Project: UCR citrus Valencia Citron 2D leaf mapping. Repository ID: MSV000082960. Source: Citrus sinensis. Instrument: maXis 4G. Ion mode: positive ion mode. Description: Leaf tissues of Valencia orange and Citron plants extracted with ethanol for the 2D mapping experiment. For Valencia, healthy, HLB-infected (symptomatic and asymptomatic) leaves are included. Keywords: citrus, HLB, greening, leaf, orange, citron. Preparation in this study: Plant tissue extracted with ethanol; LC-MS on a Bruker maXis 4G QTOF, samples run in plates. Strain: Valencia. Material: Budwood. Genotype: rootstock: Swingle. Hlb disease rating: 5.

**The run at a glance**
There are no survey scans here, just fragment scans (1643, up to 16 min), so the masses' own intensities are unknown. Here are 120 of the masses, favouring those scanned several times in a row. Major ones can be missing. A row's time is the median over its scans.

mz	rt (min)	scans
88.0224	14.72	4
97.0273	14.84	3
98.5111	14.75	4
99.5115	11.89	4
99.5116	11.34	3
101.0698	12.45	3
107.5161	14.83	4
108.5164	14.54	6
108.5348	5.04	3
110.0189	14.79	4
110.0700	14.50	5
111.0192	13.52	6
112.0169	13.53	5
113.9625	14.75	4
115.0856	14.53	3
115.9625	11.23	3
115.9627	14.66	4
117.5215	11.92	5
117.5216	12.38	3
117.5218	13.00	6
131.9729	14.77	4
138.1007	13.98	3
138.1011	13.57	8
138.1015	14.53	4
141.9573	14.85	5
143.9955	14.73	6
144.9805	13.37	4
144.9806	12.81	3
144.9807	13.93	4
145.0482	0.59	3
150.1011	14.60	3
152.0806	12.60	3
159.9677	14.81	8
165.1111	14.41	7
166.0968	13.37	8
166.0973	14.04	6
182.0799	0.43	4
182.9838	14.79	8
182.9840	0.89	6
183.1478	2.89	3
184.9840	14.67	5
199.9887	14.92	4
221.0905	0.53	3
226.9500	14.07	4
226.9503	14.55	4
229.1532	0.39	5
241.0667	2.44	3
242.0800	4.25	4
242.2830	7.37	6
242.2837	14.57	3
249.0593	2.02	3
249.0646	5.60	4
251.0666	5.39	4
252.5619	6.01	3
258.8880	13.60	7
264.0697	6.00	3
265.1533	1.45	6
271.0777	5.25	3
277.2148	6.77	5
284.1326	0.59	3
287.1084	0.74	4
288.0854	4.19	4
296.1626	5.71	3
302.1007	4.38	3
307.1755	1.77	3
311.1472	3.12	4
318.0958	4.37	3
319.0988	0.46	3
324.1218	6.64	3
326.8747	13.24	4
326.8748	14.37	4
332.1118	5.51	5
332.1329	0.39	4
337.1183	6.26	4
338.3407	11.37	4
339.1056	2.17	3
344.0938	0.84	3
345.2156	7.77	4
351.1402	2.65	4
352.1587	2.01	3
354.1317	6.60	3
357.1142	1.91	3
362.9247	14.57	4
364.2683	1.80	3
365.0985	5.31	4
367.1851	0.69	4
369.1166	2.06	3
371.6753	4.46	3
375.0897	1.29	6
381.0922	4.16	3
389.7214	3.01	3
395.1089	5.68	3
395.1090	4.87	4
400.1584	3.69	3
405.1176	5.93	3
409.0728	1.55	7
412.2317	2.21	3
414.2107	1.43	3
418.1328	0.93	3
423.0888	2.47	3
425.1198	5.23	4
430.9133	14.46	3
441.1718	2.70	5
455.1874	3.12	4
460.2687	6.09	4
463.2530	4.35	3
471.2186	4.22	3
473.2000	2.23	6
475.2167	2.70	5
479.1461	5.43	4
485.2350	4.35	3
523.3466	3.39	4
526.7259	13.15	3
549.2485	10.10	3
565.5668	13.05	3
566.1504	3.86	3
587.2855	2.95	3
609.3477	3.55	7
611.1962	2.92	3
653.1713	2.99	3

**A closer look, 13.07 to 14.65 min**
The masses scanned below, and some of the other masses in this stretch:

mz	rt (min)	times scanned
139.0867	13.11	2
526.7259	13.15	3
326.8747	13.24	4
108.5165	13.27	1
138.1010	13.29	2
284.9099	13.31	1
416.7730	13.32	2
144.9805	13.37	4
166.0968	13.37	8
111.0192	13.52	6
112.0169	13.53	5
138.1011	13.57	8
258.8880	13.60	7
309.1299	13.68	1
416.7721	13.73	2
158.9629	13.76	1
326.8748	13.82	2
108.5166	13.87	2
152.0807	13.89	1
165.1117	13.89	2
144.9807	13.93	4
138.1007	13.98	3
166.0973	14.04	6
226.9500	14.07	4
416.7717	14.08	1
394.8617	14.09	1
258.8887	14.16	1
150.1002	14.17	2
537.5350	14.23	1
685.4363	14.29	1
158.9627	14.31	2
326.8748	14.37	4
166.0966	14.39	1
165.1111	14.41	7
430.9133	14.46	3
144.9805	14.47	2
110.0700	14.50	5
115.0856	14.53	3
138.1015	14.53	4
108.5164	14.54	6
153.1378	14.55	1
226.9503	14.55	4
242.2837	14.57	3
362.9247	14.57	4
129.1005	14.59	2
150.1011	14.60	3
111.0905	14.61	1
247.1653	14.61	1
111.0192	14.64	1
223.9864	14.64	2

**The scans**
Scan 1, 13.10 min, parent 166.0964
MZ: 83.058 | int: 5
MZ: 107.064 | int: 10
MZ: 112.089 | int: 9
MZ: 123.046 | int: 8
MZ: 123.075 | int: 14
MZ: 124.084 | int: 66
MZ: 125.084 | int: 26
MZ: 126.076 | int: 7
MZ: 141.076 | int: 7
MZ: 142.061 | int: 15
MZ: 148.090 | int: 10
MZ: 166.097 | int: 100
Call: Ion C8H12N3O+, likely [M+H]+ of C8H11N3O; structure open. (p = 0.84).
Candidates for C8H11N3O [M+H]+, with the chance of each: N-(2,5-dimethylpyrimidin-4-yl)acetamide, CC(=O)Nc1nc(C)ncc1C (in silico), p=0.09; CC(=O)Nc1cnc(C)nc1C (in silico), p=0.04; CC(=O)Nc1nc(C)cnc1C (in silico), p=0.04; not listed, p=0.83
Peak formulas, by exact mass: m/z 166.097 precursor; m/z 124.084 C6H10N3+; m/z 83.058 C4H7N2+

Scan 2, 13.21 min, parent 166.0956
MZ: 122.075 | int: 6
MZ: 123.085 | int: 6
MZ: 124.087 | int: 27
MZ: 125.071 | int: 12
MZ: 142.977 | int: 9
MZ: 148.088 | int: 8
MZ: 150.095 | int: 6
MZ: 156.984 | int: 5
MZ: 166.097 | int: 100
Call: Ion formula probably C8H12N3O+. A better scan would help confirm this. (p = 0.84).
Peak formulas, by exact mass: m/z 166.097 precursor; m/z 125.071 C6H9N2O+; m/z 124.087 C6H10N3+

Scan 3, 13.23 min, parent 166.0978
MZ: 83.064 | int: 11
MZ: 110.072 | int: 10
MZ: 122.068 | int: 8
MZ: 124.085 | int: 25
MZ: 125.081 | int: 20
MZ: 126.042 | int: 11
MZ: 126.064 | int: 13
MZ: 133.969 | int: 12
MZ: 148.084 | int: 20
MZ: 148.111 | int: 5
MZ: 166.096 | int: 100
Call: Composition C8H12N3O+; not identified further. A better scan would help confirm this. (p = 0.92).
Peak formulas, by exact mass: m/z 166.096 precursor; m/z 148.084 C8H10N3+; m/z 126.064 C5H8N3O+; m/z 124.085 C6H10N3+

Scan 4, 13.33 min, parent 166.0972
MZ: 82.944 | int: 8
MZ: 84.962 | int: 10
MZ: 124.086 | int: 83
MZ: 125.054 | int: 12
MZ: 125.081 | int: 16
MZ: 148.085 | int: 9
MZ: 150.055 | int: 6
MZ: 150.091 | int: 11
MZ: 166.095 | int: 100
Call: Ion formula probably C8H12N3O+. (p = 0.52).
Peak formulas, by exact mass: m/z 166.095 precursor; m/z 148.085 C8H10N3+; m/z 124.086 C6H10N3+

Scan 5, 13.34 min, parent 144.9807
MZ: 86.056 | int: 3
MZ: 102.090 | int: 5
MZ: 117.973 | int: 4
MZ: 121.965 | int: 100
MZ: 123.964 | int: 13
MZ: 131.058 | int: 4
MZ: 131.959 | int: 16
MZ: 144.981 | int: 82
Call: Likely inorganic or metal-containing ion. (p = 0.80)

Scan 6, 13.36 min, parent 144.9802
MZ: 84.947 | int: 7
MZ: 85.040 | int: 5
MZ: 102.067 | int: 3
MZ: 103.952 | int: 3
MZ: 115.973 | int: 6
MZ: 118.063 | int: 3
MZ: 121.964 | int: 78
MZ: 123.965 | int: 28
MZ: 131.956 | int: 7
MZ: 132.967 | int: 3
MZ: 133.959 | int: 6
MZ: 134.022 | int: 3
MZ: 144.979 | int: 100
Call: Likely inorganic or metal-containing ion. (p = 0.80)

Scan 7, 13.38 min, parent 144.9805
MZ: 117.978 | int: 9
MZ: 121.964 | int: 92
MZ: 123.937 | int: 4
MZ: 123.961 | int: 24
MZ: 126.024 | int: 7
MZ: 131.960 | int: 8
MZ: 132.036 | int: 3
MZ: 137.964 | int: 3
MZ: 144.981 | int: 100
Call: Likely inorganic or metal-containing ion. (p = 0.80)

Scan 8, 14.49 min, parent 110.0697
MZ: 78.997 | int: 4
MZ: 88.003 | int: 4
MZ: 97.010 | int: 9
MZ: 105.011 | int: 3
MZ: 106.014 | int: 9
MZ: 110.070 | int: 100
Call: Composition C5H8N3+; not identified further. A better scan would help confirm this.

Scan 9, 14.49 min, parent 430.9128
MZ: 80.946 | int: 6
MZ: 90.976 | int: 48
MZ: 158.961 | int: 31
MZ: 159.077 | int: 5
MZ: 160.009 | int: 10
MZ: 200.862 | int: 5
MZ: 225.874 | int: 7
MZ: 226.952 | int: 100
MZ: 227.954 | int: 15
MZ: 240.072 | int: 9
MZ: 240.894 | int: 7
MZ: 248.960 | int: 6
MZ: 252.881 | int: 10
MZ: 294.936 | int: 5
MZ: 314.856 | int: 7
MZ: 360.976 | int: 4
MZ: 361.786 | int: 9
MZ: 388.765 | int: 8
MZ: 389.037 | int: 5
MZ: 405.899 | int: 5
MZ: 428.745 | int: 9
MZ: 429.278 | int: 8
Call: Likely salt cluster ion. (p = 0.80)

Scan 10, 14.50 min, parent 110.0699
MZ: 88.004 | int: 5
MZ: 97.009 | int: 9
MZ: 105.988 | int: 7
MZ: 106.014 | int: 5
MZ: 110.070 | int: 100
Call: Composition C5H8N3+; not identified further. A better scan would help confirm this.

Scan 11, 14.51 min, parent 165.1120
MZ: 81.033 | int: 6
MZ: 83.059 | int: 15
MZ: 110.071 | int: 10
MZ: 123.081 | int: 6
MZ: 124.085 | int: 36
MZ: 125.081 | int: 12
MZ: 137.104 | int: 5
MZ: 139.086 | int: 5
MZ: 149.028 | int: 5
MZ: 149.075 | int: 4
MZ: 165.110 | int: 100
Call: Tentative formulas, best first: C8H13N4+ 0.09.

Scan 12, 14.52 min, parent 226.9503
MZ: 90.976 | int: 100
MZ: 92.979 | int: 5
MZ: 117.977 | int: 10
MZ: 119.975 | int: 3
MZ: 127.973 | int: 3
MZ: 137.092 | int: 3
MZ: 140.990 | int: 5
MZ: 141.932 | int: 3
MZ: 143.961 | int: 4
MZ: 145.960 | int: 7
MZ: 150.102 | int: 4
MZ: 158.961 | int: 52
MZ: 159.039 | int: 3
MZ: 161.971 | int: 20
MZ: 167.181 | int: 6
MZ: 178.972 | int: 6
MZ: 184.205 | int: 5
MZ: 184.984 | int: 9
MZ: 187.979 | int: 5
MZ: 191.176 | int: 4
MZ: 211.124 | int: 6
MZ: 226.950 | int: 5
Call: Likely salt cluster ion. (p = 0.80)

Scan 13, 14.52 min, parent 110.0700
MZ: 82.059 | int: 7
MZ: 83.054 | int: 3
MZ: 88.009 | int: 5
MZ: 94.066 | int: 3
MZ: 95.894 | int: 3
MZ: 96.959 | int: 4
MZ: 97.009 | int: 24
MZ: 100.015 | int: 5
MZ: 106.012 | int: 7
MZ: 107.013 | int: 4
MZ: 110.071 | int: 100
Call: Composition C5H8N3+; not identified further. A better scan would help confirm this.

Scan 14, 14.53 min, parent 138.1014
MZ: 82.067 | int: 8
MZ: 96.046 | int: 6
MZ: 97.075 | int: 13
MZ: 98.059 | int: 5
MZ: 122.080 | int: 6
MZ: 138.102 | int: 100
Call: Composition C7H12N3+; not identified further.

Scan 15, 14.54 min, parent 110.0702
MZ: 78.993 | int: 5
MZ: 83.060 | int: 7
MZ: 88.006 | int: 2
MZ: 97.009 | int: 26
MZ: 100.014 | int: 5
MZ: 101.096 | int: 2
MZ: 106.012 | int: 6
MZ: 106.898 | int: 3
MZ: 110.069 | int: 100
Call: Ion formula probably C5H8N3+. A better scan would help confirm this.

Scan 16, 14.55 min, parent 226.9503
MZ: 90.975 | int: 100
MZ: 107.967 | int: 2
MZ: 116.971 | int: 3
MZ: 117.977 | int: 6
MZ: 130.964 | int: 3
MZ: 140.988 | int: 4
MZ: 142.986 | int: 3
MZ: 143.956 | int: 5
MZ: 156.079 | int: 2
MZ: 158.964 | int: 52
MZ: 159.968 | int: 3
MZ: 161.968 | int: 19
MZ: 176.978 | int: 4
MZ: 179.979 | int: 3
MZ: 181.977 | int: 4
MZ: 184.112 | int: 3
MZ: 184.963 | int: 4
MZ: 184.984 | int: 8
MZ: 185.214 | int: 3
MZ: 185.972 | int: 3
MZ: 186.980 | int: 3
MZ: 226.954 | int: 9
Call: Likely salt cluster ion. (p = 0.80)

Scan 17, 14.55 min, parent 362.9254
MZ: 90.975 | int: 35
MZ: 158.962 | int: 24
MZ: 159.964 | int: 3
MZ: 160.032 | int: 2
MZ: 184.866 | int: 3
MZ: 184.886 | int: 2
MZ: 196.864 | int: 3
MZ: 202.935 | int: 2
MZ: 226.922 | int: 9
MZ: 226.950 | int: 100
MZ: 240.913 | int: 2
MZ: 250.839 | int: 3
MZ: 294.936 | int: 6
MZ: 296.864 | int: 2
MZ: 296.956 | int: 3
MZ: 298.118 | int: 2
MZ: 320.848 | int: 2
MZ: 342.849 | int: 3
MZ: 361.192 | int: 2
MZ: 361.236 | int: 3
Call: Likely salt cluster ion. (p = 0.80)

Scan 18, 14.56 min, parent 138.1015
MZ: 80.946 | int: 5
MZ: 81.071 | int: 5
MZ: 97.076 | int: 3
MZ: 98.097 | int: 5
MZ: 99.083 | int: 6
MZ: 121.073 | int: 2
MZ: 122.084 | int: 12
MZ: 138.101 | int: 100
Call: Ion C7H12N3+, likely [M+H]+ of C7H11N3; structure open. (p = 0.70).
Peak formulas, by exact mass: m/z 138.101 precursor; m/z 121.073 C7H9N2+; m/z 98.097 C6H12N+; m/z 97.076 C5H9N2+; m/z 81.071 C6H9+

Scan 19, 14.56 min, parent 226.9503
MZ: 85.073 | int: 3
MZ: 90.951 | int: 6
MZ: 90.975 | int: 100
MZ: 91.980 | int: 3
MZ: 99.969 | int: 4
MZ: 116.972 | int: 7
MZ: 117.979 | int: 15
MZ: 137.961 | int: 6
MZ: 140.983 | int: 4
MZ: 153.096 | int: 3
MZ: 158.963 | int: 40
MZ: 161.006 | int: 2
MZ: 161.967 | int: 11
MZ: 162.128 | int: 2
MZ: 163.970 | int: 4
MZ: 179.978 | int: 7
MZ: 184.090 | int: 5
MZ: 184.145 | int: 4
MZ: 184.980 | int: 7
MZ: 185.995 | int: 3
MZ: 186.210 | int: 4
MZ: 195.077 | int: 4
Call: Likely salt cluster ion. (p = 0.80)

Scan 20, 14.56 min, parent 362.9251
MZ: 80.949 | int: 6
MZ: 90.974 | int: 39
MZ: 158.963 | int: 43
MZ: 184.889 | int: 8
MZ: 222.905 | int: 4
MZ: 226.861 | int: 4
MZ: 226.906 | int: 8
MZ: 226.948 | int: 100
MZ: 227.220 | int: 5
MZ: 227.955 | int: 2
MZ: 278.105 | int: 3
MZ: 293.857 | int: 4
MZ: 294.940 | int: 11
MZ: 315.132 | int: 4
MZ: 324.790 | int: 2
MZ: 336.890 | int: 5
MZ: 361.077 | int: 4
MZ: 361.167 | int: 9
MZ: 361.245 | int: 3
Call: Likely salt cluster ion. (p = 0.80)

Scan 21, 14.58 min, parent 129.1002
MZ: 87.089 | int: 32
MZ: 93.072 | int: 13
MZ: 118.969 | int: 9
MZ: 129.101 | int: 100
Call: Ion formula probably C6H13N2O+. A better scan would help confirm this.

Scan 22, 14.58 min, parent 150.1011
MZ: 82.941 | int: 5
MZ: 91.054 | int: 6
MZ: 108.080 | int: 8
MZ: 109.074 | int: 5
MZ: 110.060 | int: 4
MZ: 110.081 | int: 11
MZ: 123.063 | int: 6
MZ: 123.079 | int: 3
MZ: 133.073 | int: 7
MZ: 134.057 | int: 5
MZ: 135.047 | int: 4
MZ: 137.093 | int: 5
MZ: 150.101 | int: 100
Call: Composition C8H12N3+; not identified further. A better scan would help confirm this.

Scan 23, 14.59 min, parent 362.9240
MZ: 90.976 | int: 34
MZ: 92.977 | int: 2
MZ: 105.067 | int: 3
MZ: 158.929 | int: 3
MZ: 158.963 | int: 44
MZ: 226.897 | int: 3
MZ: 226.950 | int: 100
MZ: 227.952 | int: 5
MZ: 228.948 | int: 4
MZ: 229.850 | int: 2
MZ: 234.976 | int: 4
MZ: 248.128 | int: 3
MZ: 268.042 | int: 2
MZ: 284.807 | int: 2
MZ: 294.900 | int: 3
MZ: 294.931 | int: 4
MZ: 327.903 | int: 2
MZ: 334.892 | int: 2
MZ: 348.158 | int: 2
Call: Likely salt cluster ion. (p = 0.80)

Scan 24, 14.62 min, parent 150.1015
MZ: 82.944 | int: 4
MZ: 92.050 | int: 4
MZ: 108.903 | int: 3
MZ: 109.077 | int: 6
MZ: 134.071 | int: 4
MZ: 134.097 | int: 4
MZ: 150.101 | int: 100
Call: Composition C8H12N3+; not identified further. A better scan would help confirm this.

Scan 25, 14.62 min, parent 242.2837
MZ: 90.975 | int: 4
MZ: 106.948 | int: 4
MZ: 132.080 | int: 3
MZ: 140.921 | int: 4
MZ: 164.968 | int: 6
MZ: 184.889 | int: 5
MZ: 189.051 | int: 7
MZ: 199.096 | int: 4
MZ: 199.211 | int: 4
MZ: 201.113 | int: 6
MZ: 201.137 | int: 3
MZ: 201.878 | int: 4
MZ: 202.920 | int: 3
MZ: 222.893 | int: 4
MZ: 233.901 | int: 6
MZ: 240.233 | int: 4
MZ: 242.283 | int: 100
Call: Ion formula probably C16H36N+. A better scan would help confirm this.

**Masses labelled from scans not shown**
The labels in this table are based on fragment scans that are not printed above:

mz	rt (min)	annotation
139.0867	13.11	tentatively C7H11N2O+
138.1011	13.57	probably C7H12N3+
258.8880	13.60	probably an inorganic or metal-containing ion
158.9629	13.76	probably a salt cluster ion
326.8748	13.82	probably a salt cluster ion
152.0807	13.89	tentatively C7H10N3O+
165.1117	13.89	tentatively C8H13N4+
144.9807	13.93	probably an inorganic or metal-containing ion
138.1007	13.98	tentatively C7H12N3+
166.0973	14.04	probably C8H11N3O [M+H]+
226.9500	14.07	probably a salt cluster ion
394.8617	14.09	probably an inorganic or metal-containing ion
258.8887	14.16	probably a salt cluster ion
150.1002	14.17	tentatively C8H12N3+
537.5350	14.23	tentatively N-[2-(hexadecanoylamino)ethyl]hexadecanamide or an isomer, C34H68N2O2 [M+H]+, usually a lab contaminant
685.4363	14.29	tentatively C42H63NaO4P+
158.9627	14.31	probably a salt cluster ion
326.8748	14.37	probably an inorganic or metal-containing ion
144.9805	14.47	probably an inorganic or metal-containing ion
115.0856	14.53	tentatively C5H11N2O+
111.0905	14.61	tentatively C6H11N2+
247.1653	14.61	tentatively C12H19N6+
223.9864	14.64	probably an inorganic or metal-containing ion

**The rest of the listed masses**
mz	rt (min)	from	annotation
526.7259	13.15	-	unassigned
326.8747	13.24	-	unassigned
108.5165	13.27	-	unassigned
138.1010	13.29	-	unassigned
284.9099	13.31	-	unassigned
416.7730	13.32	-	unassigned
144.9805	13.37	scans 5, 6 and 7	probably an inorganic or metal-containing ion
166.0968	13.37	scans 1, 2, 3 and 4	probably C8H11N3O [M+H]+
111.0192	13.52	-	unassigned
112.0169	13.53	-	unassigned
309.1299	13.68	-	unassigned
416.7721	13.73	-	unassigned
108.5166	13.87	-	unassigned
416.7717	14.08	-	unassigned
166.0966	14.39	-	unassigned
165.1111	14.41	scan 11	unassigned
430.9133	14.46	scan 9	probably a salt cluster ion
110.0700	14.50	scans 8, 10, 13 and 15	probably C5H8N3+
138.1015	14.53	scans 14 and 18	probably C7H11N3 [M+H]+
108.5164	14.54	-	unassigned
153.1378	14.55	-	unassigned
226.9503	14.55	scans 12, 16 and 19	probably a salt cluster ion
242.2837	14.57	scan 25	tentatively C16H36N+
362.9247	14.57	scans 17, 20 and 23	probably a salt cluster ion
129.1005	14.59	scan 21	tentatively C6H13N2O+
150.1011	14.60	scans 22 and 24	probably C8H12N3+
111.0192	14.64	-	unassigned